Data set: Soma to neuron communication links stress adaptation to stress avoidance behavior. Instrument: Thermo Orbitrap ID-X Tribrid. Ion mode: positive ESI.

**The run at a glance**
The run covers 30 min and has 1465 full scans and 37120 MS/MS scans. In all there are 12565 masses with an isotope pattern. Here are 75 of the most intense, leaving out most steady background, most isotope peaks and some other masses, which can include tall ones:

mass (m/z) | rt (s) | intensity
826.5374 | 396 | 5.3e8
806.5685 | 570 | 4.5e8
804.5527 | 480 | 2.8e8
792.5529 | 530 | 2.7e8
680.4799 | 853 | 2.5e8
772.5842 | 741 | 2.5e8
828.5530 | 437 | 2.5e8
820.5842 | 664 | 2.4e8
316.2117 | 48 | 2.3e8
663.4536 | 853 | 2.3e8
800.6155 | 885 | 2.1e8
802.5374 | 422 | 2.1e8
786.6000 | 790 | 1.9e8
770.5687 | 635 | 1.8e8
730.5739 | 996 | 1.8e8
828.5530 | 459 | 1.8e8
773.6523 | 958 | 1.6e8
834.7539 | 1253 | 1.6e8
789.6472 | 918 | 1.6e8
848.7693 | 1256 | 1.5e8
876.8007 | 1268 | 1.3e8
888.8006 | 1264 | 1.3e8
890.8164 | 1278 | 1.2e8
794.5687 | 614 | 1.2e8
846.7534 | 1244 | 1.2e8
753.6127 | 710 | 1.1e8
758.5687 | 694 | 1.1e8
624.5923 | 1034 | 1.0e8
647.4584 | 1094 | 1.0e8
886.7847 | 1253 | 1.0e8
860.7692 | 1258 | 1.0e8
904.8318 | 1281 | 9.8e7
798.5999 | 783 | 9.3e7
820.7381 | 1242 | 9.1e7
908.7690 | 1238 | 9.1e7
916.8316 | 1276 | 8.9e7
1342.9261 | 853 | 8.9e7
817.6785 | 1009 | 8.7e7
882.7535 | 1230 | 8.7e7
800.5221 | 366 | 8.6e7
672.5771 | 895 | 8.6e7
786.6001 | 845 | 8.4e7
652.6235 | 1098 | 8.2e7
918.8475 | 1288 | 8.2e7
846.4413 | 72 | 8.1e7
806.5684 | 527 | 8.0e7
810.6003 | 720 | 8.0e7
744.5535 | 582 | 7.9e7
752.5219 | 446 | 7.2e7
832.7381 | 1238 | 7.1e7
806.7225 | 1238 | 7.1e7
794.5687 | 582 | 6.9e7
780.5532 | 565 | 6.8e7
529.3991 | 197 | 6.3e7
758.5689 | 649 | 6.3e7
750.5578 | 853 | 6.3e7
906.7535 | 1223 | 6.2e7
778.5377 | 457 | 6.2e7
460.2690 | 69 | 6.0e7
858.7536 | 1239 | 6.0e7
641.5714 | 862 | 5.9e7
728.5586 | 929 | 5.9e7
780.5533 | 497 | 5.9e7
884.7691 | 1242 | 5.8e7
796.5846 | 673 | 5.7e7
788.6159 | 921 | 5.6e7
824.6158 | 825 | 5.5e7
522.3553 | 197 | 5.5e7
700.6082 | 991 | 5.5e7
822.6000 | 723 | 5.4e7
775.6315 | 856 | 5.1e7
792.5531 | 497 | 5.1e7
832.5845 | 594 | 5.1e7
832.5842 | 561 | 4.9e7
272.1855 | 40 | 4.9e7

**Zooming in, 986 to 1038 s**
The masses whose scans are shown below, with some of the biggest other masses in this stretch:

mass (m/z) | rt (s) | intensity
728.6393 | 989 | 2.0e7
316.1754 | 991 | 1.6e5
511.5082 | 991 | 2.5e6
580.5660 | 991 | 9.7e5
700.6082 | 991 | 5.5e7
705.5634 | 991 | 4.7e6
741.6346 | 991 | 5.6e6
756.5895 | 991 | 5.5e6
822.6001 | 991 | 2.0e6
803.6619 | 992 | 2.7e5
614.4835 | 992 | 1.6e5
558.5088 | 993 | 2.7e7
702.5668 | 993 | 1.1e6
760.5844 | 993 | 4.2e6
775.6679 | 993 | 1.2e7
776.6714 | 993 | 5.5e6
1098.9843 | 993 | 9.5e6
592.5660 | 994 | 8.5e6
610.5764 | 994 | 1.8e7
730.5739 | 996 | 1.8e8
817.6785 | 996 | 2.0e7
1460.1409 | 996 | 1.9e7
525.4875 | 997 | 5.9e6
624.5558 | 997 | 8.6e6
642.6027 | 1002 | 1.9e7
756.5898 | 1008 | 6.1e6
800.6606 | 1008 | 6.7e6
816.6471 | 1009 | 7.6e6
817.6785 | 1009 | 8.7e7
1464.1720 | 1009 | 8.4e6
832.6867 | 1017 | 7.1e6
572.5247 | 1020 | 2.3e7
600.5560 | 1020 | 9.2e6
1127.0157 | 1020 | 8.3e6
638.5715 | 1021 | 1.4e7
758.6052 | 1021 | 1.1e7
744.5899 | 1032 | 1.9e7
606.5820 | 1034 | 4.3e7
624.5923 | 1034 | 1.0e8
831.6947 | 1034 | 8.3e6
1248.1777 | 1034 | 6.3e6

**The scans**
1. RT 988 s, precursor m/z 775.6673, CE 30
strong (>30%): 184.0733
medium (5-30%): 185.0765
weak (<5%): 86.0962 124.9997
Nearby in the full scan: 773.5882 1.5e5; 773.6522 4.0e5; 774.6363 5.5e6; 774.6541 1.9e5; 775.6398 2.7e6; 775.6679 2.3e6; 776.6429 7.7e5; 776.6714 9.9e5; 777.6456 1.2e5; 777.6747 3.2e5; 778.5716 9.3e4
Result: C44H92N2O6P+; most likely C44H91N2O6P as [M+H]+. No structure assigned. Estimated probability 0.99. Class: Sphingolipids.
Peak assignments: 184.0733 = C5H15NO4P+

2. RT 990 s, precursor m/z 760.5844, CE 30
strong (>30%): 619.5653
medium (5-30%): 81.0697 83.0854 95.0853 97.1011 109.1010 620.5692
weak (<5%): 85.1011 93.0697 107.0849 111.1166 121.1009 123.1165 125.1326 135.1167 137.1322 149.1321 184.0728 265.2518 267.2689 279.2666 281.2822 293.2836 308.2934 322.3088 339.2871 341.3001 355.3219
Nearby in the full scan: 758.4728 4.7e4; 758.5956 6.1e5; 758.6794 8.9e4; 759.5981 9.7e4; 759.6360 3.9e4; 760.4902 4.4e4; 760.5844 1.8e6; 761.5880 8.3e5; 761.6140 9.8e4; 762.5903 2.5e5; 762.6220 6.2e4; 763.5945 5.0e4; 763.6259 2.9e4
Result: [M+H]+ of PE 37:1, C42H82NO8P (rule-based lipid annotation).
Peak assignments: 81.0697 = C6H9+; 83.0854 = C6H11+; 85.1011 = C6H13+; 95.0853 = C7H11+; 97.1011 = C7H13+; 109.1010 = C8H13+; 123.1165 = C9H15+; 619.5653 = C40H75O4+

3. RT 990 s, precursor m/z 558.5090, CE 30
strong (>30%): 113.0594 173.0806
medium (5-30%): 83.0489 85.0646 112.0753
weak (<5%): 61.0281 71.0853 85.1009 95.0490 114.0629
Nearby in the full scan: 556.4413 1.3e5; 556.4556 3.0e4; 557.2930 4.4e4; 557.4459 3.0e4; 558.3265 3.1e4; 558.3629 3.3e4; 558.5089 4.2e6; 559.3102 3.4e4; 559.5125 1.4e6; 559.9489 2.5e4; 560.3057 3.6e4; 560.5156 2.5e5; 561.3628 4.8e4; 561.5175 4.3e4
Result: Composition C33H68NO5+; not identified further. Estimated probability 0.97.
Peak assignments: 83.0489 = C5H7O+; 85.0646 = C5H9O+; 113.0594 = C6H9O2+; 173.0806 = C8H13O4+

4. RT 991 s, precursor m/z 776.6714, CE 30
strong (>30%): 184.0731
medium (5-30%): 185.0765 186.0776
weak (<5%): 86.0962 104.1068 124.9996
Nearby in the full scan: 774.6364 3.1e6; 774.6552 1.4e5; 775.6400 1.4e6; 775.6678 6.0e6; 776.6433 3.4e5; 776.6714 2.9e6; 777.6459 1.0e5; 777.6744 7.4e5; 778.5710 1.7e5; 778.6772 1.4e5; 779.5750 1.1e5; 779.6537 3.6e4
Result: [M+H]+ of SM 39:0;O2, C44H91N2O6P. The selected precursor is its M+1 isotope peak. Estimated probability 0.92.

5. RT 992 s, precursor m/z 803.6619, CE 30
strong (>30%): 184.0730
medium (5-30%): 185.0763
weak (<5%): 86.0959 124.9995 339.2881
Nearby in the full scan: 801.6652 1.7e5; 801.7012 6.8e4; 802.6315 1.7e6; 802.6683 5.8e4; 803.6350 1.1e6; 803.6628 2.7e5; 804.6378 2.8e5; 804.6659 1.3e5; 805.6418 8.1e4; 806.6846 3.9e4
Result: Ion formula probably C45H92N2O7P+. Estimated probability 0.72. The spectrum may be mixed.
Peak assignments: 184.0730 = C5H15NO4P+

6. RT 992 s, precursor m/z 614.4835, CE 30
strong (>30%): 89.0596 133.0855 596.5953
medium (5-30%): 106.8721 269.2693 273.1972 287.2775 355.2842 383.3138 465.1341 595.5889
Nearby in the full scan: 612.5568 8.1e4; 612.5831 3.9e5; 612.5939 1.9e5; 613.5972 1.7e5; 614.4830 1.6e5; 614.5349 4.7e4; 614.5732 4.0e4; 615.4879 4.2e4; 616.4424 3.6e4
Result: C31H68NO10+; most likely C31H64O10 as [M+NH4]+. No structure assigned.

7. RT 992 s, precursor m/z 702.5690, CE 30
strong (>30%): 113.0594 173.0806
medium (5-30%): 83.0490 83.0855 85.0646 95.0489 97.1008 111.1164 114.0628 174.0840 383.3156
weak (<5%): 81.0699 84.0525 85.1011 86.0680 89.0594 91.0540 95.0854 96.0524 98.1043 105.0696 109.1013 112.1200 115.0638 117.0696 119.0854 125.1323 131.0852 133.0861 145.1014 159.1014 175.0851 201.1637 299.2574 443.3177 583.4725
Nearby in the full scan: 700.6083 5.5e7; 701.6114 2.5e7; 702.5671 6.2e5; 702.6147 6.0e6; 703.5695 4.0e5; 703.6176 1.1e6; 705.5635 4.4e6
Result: Small ions: 173.0806 C8H13O4+, 113.0594 C6H9O2+, 111.1164 C8H15+, 97.1008 C7H13+, 95.0489 C6H7O+, 85.0646 C5H9O+, 83.0855 C6H11+, 83.0490 C5H7O+. No formula scored well. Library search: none. The spectrum may be mixed.

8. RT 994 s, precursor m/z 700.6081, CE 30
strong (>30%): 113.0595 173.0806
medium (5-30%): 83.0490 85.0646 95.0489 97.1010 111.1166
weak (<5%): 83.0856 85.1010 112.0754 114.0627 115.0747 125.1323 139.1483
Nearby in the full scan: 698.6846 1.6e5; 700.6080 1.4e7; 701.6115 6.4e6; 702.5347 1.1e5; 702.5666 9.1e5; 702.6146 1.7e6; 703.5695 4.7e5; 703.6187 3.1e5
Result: Composition C41H82NO7+; not identified further. Estimated probability 0.95.
Peak assignments: 83.0490 = C5H7O+; 83.0856 = C6H11+; 85.0646 = C5H9O+; 95.0489 = C6H7O+; 97.1010 = C7H13+; 111.1166 = C8H15+; 113.0595 = C6H9O2+; 173.0806 = C8H13O4+

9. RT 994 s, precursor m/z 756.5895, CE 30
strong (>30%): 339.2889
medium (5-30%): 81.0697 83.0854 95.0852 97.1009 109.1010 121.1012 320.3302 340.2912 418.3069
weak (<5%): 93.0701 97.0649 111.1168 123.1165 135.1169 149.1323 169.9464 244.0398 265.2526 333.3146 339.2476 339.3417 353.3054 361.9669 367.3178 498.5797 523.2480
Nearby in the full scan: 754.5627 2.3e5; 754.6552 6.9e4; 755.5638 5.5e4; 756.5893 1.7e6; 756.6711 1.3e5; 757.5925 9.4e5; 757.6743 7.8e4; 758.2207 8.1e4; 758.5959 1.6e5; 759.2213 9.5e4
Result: [M+H]+ of PE O-38:3, C43H82NO7P. Estimated probability 0.98.
Peak assignments: 81.0697 = C6H9+; 83.0854 = C6H11+; 95.0852 = C7H11+; 97.1009 = C7H13+; 109.1010 = C8H13+; 121.1012 = C9H13+; 320.3302 = C22H42N+; 339.2889 = C21H39O3+; 418.3069 = C22H45NO4P+

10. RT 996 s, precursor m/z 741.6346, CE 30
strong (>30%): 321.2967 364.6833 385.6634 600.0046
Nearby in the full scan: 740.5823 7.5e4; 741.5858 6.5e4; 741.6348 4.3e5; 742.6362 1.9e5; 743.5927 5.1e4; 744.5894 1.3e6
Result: Composition C43H85N2O7+; not identified further. Another ion of the same compound would help confirm this. Much of the strong signal is not assigned to this ion.

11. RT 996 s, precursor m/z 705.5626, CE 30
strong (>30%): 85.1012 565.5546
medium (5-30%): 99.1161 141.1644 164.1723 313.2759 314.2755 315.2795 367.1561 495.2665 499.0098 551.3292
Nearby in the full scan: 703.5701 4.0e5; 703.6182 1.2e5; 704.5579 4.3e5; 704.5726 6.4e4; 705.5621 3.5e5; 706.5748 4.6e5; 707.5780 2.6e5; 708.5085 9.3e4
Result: C41H78NaO7+; most likely C41H78O7 as [M+Na]+. No structure assigned. Another ion of the same compound would help confirm this. Estimated probability 0.86.
Peak assignments: 85.1012 = C6H13+; 99.1161 = C7H15+; 141.1644 = C10H21+; 565.5546 = C37H73O3+

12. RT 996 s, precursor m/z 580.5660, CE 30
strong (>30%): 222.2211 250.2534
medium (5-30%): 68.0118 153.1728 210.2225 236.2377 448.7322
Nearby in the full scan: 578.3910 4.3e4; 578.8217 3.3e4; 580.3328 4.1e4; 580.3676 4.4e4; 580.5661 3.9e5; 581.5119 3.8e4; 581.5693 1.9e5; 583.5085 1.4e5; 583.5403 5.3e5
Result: Likely the lipid Cer 37:1;O2 (C37H73NO3, [M+H]+). Estimated probability 0.74.
Peak assignments: 222.2211 = C15H28N+; 236.2377 = C16H30N+

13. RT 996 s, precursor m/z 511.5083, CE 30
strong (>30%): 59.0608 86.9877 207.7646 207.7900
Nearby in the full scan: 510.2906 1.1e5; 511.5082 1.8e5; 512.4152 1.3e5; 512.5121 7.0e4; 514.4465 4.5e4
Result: Reads as inorganic or metal-containing ion. Estimated probability 0.65.

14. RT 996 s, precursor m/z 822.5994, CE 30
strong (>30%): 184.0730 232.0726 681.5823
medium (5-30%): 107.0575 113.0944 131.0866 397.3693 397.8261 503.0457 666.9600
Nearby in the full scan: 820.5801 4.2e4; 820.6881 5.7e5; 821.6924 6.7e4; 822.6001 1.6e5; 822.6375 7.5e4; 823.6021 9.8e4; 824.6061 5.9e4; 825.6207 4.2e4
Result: Composition C47H85NO8P+; not identified further. Estimated probability 0.95. Class: Glycerophospholipids.
Peak assignments: 184.0730 = C5H15NO4P+; 232.0726 = C9H15NO4P+; 397.3693 = C28H47N+•

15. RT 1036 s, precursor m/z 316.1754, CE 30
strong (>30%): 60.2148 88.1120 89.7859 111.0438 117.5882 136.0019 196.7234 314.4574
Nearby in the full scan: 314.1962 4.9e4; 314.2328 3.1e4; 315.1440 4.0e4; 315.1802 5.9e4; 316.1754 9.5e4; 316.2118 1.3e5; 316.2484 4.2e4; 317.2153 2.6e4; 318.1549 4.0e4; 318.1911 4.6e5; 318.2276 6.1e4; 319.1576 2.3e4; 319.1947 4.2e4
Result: Ion formula probably C15H26NO6+. Much of the strong signal is not assigned to this ion. The spectrum may be mixed.

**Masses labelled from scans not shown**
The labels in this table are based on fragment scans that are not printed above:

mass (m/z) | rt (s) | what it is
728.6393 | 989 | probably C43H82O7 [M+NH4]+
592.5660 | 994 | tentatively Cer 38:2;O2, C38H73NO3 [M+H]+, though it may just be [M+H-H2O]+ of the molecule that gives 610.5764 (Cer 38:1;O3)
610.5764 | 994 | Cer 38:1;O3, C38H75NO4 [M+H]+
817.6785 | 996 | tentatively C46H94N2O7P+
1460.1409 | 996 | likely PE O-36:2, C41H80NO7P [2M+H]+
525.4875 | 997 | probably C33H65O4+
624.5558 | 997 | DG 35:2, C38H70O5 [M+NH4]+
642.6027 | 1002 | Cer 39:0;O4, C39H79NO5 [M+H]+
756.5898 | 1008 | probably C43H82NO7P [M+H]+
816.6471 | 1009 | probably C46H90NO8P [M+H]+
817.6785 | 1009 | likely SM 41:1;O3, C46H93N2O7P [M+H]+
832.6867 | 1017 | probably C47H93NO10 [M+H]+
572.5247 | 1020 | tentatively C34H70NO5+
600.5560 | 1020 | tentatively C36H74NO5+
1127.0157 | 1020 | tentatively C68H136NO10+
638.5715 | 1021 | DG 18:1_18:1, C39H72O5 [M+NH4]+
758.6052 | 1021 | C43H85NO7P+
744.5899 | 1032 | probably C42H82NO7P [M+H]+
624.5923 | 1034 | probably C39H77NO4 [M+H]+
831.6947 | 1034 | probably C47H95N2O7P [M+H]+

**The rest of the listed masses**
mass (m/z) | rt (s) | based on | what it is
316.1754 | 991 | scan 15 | tentatively C15H26NO6+ (the spectrum may be mixed)
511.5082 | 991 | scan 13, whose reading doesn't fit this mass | unlabelled
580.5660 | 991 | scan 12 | likely Cer 37:1;O2, C37H73NO3 [M+H]+
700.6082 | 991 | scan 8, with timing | probably [M+NH4]+ of the molecule that gives 705.5634 (C41H78O7)
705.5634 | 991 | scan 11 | probably C41H78O7 [M+Na]+
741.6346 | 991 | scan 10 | probably C43H85N2O7+ (the spectrum may be mixed)
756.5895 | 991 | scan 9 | PE O-38:3, C43H82NO7P [M+H]+
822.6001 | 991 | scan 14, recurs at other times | C47H85NO8P+ (perhaps background, or a peak's tail)
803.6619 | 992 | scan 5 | tentatively C45H92N2O7P+ (the spectrum may be mixed)
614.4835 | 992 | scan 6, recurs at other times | probably C31H64O10 [M+NH4]+ (perhaps background, or a peak's tail)
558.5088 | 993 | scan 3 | C33H68NO5+
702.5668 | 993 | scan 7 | unlabelled
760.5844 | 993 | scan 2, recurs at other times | PE 37:1, C42H82NO8P [M+H]+ (perhaps background, or a peak's tail)
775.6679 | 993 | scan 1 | probably C44H91N2O6P [M+H]+
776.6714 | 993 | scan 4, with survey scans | probably an isotope peak of 775.6679
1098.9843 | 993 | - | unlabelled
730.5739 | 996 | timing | probably [M+H]+ of the molecule that gives 1460.1409 (likely PE O-36:2)
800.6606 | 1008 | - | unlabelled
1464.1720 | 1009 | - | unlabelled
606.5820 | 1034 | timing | probably [M+H-H2O]+ of the molecule that gives 624.5923 (C39H77NO4)
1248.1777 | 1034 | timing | probably [2M+H]+ of the molecule that gives 624.5923 (C39H77NO4)

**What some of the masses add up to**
- At 991 s, 2 masses probably come from one molecule, C41H78O7: 705.5634 [M+Na]+ and 700.6082 [M+NH4]+.
- At 996 s, 2 masses probably come from one molecule, likely PE O-36:2 (C41H80NO7P): 1460.1409 [2M+H]+ and 730.5739 [M+H]+.
- At 1034 s, 3 masses probably come from one molecule, C39H77NO4: 624.5923 [M+H]+, 606.5820 [M+H-H2O]+ and 1248.1777 [2M+H]+.